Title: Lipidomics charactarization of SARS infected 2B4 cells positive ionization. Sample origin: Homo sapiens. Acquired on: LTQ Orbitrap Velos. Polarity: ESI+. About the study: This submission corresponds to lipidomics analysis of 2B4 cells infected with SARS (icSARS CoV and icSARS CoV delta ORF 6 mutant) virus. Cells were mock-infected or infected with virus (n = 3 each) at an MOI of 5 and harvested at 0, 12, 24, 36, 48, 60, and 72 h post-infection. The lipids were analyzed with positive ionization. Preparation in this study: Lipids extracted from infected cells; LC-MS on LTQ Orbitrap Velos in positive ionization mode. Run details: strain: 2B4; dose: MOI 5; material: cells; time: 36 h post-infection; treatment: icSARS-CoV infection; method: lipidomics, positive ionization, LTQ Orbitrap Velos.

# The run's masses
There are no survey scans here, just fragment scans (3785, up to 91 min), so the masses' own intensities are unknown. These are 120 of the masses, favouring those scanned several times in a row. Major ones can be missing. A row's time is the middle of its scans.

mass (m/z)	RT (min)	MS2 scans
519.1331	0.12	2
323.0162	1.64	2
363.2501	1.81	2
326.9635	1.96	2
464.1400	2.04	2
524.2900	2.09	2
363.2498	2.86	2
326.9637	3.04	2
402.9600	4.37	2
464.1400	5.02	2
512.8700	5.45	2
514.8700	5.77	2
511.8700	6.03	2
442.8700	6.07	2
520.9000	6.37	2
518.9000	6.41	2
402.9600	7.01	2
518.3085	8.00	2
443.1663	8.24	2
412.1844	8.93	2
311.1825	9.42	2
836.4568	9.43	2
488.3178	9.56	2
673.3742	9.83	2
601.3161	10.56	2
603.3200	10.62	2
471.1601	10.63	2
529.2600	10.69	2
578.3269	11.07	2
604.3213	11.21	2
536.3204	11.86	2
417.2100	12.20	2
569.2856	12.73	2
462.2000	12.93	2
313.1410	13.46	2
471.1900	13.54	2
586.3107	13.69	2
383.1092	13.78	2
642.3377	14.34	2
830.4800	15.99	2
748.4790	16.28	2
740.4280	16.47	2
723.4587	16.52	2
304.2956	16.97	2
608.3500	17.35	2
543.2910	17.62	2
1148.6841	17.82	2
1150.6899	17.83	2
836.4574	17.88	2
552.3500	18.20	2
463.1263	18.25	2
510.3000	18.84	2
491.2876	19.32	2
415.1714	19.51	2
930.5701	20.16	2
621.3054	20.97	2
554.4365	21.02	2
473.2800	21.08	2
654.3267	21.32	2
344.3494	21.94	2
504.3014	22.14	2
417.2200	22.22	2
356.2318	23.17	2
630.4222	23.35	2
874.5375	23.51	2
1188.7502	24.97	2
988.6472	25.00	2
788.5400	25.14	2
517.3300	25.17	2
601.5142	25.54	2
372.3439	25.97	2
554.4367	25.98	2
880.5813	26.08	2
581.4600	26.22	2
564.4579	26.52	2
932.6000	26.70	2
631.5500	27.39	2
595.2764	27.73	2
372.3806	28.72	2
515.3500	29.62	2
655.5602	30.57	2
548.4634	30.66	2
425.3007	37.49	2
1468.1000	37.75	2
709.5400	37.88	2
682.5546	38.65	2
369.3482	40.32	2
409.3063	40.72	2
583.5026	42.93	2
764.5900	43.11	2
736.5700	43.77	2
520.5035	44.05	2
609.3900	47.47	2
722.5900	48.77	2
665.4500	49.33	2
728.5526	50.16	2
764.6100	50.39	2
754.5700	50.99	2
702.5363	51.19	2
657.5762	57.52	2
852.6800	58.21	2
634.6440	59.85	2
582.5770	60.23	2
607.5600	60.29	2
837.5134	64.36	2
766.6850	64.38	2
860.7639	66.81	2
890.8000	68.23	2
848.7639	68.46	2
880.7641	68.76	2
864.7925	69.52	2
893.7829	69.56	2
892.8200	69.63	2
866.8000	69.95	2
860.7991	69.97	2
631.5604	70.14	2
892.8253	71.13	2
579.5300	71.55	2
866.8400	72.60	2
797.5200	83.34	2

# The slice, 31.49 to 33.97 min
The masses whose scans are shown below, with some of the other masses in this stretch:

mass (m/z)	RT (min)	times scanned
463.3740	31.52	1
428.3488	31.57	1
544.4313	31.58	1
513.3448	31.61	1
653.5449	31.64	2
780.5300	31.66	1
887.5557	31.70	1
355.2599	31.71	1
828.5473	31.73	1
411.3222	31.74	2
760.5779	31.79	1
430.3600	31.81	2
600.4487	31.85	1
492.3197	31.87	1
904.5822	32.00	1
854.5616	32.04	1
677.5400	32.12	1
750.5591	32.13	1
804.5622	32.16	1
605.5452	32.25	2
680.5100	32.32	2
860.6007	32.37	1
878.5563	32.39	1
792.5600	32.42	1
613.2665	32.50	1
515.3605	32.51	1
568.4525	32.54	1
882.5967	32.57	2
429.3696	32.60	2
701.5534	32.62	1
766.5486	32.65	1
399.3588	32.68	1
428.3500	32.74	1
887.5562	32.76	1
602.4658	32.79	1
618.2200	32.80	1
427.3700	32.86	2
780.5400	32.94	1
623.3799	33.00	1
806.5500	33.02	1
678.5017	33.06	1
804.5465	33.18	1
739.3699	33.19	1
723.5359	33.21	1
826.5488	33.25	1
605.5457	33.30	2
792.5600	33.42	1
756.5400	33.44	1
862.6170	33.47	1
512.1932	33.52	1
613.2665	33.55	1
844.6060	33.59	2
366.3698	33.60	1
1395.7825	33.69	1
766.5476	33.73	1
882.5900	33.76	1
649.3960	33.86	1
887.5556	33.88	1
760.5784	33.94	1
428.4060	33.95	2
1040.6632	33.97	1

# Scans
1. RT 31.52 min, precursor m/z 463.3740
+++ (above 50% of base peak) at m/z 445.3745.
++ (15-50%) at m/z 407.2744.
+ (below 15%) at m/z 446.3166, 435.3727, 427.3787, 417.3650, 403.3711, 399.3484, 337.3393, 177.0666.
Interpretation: Ion formula C29H51O4+; adduct and structure open. A better scan would help confirm this. Much of the strong signal is not assigned to this ion.

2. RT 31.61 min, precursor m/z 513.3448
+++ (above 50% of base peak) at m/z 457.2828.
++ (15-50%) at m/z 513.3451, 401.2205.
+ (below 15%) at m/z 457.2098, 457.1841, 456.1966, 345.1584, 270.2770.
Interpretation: Best ion formula, uncertain: C32H50O3P+.
Annotated peaks: 401.2205 = C24H34O3P+ | 457.2828 = C28H42O3P+ loss of C4H8 | 513.3451 = precursor
Chance of each structure for C32H49O3P [M+H]+: CC(C)COp1oc2c(C(C)(C)C)cc(C(C)(C)C)cc2c2cc(C(C)(C)C)cc(C(C)(C)C)c2o1 12% | CCCCOp1oc2c(C(C)(C)C)cc(C(C)(C)C)cc2c2cc(C(C)(C)C)cc(C(C)(C)C)c2o1 (in silico) 8% | CC(C)COp1oc2c(CC(C)C)cc(CC(C)C)cc2c2cc(CC(C)C)cc(CC(C)C)c2o1 4% | other 76%

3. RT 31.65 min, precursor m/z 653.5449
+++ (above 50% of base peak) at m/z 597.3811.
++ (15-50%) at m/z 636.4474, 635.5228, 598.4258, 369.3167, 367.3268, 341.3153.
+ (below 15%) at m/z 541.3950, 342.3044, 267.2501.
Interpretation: Ion formula C43H73O4+; adduct and structure open. A better scan would help confirm this. Much of the strong signal is not assigned to this ion.

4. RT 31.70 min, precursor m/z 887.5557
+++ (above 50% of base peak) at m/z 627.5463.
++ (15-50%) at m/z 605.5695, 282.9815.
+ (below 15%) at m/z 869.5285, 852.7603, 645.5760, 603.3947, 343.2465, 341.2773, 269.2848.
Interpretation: Best ion formula, uncertain: C45H85NaO13P+. A better scan would help confirm this.

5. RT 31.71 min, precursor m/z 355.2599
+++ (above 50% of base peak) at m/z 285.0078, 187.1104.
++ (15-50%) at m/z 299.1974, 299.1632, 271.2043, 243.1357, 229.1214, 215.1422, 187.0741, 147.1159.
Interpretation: Best ion formula, uncertain: C24H35O2+. A better scan would help confirm this.
Annotated peaks: 147.1159 = C11H15+ | 187.0741 = C12H11O2+ | 187.1104 = C13H15O+ | 215.1422 = C15H19O+ | 229.1214 = C15H17O2+ | 243.1357 = C16H19O2+ | 271.2043 = C19H27O+ loss of C5H8O | 299.1974 = C20H27O2+ loss of C4H8

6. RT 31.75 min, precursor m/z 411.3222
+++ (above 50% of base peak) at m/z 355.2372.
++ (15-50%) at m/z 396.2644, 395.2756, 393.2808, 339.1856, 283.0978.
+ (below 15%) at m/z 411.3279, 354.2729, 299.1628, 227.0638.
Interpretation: Best ion formula, uncertain: C28H43O2+. A better scan would help confirm this. Much of the strong signal is not assigned to this ion.

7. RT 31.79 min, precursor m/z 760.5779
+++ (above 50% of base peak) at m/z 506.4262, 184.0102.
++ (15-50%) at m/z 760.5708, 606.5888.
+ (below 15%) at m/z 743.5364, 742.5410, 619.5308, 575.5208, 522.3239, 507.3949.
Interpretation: Best ion formula, uncertain: C42H83NO8P+. A better scan would help confirm this.

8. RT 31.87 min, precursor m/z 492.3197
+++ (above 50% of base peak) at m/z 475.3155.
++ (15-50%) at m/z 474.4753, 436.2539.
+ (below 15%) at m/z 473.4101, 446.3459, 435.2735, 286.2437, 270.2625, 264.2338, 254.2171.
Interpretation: Best ion formula, uncertain: C28H47NO4P+. This ion alone may not settle the call.
Annotated peaks: 475.3155 = C28H46NO3P+•

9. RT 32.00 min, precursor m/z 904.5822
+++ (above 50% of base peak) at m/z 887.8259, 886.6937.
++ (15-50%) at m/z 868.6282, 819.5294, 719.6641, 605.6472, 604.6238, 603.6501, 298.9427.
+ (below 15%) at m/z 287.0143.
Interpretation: Best ion formula, uncertain: C47H87NO13P+. Much of the strong signal is not assigned to this ion.

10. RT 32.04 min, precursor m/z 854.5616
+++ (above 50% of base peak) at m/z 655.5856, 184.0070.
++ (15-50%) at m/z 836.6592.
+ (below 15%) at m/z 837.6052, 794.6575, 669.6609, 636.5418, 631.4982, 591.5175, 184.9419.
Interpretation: Best ion formula, uncertain: C50H81NO8P+. A better scan would help confirm this.

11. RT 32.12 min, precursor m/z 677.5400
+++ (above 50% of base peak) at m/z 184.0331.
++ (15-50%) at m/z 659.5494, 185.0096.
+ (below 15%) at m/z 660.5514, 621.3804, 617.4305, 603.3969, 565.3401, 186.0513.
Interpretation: Best ion formula, uncertain: C43H74NaO4+. This ion alone may not settle the call. Much of the strong signal is not assigned to this ion.

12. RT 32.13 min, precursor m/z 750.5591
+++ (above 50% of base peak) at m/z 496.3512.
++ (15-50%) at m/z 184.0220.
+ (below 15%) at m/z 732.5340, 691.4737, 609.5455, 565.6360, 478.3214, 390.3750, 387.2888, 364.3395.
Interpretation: Best ion formula, uncertain: C40H81NO9P+. A better scan would help confirm this.

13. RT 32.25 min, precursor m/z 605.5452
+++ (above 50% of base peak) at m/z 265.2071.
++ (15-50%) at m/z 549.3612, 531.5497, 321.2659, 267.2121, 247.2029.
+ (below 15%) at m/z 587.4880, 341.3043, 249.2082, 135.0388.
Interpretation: Best ion formula, uncertain: C39H73O4+. A better scan would help confirm this.

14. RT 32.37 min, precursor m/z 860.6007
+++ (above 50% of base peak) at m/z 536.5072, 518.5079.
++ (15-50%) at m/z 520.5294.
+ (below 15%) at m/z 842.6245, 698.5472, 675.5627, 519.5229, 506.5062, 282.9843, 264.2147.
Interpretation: Best ion formula, uncertain: C46H86NO13+. A better scan would help confirm this.

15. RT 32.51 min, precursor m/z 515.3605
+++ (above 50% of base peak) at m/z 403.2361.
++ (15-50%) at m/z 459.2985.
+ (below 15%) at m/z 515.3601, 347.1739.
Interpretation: [M+H]+ of C32H51O3P; a weak lead is Irgafos 38, CCOP(Oc1c(C)cc(C(C)(C)C)cc1C(C)(C)C)Oc1c(C)cc(C(C)(C)C)cc1C(C)(C)C or something close to it. Likely class: Benzene and substituted derivatives.
Annotated peaks: 347.1739 = C20H28O3P+ | 403.2361 = C24H36O3P+ | 459.2985 = C28H44O3P+ loss of C4H8 | 515.3601 = precursor
Chance of each structure for C32H51O3P [M+H]+: Irgafos 38, CCOP(Oc1c(C)cc(C(C)(C)C)cc1C(C)(C)C)Oc1c(C)cc(C(C)(C)C)cc1C(C)(C)C 21% | CCCCOP(Oc1ccc(C(C)(C)C)cc1C(C)(C)C)Oc1ccc(C(C)(C)C)cc1C(C)(C)C (in silico) 7% | tert-butyl bis(2,4-ditert-butylphenyl) phosphite, CC(C)(C)OP(Oc1ccc(C(C)(C)C)cc1C(C)(C)C)Oc1ccc(C(C)(C)C)cc1C(C)(C)C 7% | other 65%

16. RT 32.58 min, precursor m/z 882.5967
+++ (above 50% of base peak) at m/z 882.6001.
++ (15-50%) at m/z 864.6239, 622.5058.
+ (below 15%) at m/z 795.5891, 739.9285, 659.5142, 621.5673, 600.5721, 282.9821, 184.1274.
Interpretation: Probably PI 36:1, C45H85O13P, as [M+NH4]+. This ion alone may not settle the call.
Annotated peaks: 282.9821 = C7H8O10P+ | 622.5058 = C38H71O4P+• | 882.6001 = precursor

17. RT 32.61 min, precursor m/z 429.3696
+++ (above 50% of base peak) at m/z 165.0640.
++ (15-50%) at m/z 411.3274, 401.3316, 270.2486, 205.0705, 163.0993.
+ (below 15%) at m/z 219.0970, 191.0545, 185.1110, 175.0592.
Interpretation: Best ion formula, uncertain: C29H49O2+. A better scan would help confirm this. Much of the strong signal is not assigned to this ion.

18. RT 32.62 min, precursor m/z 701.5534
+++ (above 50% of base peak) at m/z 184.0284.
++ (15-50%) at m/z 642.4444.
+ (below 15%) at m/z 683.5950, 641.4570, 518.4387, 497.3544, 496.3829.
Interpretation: Best ion formula, uncertain: C39H78N2O6P+. A better scan would help confirm this.

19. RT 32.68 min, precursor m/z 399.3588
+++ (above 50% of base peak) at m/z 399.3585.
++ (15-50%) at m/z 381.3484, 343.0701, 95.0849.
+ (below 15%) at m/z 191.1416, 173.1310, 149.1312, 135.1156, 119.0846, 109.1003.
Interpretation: Ion formula C28H47O+; adduct and structure open. Likely class: Steroids and steroid derivatives.
Annotated peaks: 95.0849 = C7H11+ | 109.1003 = C8H13+ | 119.0846 = C9H11+ | 135.1156 = C10H15+ | 149.1312 = C11H17+ | 173.1310 = C13H17+ | 191.1416 = C13H19O+ | 381.3484 = C28H45+ loss of H2O | 399.3585 = precursor
Chance of each structure for C28H46O [M+H]+: 4alpha-methyl-5alpha-cholest-7-en-3-one, CC(C)CCCC(C)C1CCC2C3=CCC4C(C)C(=O)CCC4(C)C3CCC21C 12% | 19-methyl-9,10-seco-5,7,10(19)-cholestatrien-3-ol, CC=C1CCC(O)CC1=CC=C1CCCC2(C)C1CCC2C(C)CCCC(C)C 9% | C=C1CCC(O)CC1=CC=C1CCCC2(C)C(C(C)CCCC(C)C)CCC12C 4% | CC(C)CCCC(C)C1CCC2C3=C(CCC21C)C1(C)CCC(=O)CC1(C)CC3 4% | C=C1CCC(O)CC1=C(C)C=C1CCCC2(C)C1CCC2C(C)CCCC(C)C 4% | other 67%

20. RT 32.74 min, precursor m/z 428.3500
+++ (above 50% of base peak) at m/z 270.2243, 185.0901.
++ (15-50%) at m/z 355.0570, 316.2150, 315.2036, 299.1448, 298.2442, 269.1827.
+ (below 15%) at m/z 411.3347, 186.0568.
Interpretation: Best ion formula, uncertain: C28H46NO2+. A better scan would help confirm this.

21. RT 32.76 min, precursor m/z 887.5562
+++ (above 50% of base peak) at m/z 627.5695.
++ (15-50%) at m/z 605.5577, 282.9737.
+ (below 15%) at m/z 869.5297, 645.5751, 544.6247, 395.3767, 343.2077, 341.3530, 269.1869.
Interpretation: Best ion formula, uncertain: C47H84O13P+. A better scan would help confirm this.

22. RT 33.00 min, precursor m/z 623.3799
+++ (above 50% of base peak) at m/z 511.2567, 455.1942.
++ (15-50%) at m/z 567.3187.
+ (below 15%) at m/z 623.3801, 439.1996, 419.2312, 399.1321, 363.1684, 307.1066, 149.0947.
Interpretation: Mass differences fit C4H8 to 567.3187. Candidate ion formulas, none certain: C38H56O5P+ 0.39. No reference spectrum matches.

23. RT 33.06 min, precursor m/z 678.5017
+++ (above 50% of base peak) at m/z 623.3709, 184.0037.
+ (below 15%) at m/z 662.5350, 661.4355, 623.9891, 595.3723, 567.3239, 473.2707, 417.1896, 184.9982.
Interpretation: Best ion formula, uncertain: C36H73NO8P+. A better scan would help confirm this. Much of the strong signal is not assigned to this ion.

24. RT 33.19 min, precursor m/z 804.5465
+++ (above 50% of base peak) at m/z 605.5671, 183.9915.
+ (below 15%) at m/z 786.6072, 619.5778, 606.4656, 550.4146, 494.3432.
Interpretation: Best ion formula, uncertain: C46H79NO8P+. A better scan would help confirm this.
Annotated peaks: 183.9915 = C7H5O4P+• | 619.5778 = C44H75O+

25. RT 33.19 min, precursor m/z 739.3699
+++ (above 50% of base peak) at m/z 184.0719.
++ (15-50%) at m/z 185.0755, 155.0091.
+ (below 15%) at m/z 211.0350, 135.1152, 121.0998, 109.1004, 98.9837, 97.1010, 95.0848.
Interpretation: Small ions: 109.1004 C8H13+, 95.0848 C7H11+. No confident formula. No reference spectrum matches.

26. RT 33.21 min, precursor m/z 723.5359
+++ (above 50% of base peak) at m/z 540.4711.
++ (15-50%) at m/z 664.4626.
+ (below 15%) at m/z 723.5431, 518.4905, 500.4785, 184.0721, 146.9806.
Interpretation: A weak lead: SM 34:2;O2, C39H77N2O6P, [M+Na]+.
Annotated peaks: 146.9806 = C2H5NaO4P+ | 540.4711 = C34H63NNaO2+ | 664.4626 = C36H68NNaO6P+ loss of C3H9N | 723.5431 = precursor

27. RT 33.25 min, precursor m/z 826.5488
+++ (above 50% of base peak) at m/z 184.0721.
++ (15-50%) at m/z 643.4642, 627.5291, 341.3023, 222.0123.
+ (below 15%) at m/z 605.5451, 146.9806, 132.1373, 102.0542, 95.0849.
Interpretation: Small ions: 132.1373 C7H18NO+, 102.0542 C4H8NO2+, 95.0849 C7H11+. No confident formula. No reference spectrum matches.

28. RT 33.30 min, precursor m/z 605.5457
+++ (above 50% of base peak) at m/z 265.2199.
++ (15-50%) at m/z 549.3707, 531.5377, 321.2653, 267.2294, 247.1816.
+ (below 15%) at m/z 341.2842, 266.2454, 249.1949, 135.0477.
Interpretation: Ion formula C39H73O4+; adduct and structure open. A better scan would help confirm this.

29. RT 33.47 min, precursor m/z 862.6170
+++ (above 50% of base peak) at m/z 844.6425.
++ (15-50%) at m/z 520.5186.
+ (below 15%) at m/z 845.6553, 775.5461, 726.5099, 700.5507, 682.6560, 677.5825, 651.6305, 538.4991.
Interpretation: Best ion formula, uncertain: C46H88NO13+. A better scan would help confirm this. Much of the strong signal is not assigned to this ion.

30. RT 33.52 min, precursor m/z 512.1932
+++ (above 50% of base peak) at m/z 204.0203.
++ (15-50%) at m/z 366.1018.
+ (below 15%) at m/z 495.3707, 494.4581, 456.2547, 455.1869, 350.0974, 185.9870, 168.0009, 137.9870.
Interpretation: Ion formula C20H34NO14+; adduct and structure open. A better scan would help confirm this.

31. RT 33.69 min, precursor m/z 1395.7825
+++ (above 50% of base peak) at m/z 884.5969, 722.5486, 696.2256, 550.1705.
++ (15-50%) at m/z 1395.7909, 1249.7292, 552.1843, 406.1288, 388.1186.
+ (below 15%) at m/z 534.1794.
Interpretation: [M+Na]+ of C66H120N2O27; a weak lead is CCCCCCCCCCCCCC=CC(O)C(COC1OC(CO)C(OC2OC(CO)C(O)C(OC3OC(CO)C(OC4OC(CO)C(O)C(O)C4OC4OC(C)C(O)C(O)C4O)C(O)C3NC(C)=O)C2O)C(O)C1O)NC(=O)CCCCCCCCCCCCCCC or something close to it. Much of the strong signal is not assigned to this ion.

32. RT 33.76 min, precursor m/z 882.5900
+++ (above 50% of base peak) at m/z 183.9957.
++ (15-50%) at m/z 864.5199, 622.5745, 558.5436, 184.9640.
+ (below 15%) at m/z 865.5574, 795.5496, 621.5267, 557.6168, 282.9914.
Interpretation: Best ion formula, uncertain: C52H85NO8P+. A better scan would help confirm this.

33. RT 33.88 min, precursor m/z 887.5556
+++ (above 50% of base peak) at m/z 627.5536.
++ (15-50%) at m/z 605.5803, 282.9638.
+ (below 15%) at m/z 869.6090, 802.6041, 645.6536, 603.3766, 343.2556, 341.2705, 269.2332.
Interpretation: Best ion formula, uncertain: C47H84O13P+. A better scan would help confirm this.

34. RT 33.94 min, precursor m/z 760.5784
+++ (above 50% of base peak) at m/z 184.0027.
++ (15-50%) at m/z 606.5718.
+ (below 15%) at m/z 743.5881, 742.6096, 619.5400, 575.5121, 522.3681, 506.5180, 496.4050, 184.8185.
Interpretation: Ion formula C42H83NO8P+; adduct and structure open. A better scan would help confirm this.

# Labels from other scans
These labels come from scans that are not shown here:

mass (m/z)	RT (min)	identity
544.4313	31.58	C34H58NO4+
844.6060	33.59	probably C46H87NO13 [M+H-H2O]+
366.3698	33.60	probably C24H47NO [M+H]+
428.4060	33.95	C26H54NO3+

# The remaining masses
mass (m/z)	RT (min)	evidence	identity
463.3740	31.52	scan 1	probably C29H51O4+ (the spectrum may be mixed)
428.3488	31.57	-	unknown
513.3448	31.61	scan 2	tentatively C32H50O3P+
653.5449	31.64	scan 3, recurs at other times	probably C43H73O4+ (the spectrum may be mixed) (perhaps background, or a peak's tail)
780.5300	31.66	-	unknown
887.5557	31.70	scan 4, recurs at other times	tentatively C45H85NaO13P+ (perhaps background, or a peak's tail)
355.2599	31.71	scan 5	tentatively C24H35O2+
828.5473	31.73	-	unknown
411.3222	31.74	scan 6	tentatively C28H43O2+ (the spectrum may be mixed)
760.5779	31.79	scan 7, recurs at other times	tentatively C42H83NO8P+ (perhaps background, or a peak's tail)
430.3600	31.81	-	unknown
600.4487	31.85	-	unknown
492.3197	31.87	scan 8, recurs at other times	tentatively C28H47NO4P+ (perhaps background, or a peak's tail)
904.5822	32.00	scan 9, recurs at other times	tentatively C47H87NO13P+ (the spectrum may be mixed) (perhaps background, or a peak's tail)
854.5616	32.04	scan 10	tentatively C50H81NO8P+
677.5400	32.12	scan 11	tentatively C43H74NaO4+ (the spectrum may be mixed)
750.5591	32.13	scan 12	tentatively C40H81NO9P+
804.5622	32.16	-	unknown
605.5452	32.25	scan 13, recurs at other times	tentatively C39H73O4+ (perhaps background, or a peak's tail)
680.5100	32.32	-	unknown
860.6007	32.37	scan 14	tentatively C46H86NO13+
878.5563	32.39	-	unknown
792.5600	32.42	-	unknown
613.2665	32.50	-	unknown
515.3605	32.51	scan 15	tentatively Irgafos 38 or an isomer, C32H51O3P [M+H]+, usually a lab contaminant
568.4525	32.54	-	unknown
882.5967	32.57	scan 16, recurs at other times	likely PI 36:1, C45H85O13P [M+NH4]+ (perhaps background, or a peak's tail)
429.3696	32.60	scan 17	tentatively C29H49O2+ (the spectrum may be mixed)
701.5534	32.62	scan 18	tentatively C39H78N2O6P+
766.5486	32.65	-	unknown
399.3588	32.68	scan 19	C28H47O+
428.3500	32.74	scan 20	tentatively C28H46NO2+
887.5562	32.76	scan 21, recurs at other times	tentatively C47H84O13P+ (perhaps background, or a peak's tail)
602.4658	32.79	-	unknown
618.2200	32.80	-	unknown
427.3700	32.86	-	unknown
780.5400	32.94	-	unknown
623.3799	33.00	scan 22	unknown
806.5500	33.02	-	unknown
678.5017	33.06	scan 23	tentatively C36H73NO8P+ (the spectrum may be mixed)
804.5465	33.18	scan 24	tentatively C46H79NO8P+
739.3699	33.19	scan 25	unknown
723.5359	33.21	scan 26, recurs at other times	tentatively SM 34:2;O2, C39H77N2O6P [M+Na]+ (perhaps background, or a peak's tail)
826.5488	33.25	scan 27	unknown
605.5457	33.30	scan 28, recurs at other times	probably C39H73O4+ (perhaps background, or a peak's tail)
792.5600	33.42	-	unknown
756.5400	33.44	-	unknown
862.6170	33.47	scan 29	tentatively C46H88NO13+ (the spectrum may be mixed)
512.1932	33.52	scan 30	probably C20H34NO14+
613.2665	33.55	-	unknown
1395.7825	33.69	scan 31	tentatively CCCCCCCCCCCCCC=CC(O)C(COC1OC(CO)C(OC2OC(CO)C(O)C(OC3OC(CO)C(OC4OC(CO)C(O)C(O)C4OC4OC(C)C(O)C(O)C4O)C(O)C3NC(C)=O)C2O)C(O)C1O)NC(=O)CCCCCCCCCCCCCCC or an isomer, C66H120N2O27 [M+Na]+ (the spectrum may be mixed)
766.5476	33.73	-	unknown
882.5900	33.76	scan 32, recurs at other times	tentatively C52H85NO8P+ (perhaps background, or a peak's tail)
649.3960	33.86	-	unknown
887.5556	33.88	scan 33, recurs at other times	tentatively C47H84O13P+ (perhaps background, or a peak's tail)
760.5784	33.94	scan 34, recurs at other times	probably C42H83NO8P+ (perhaps background, or a peak's tail)
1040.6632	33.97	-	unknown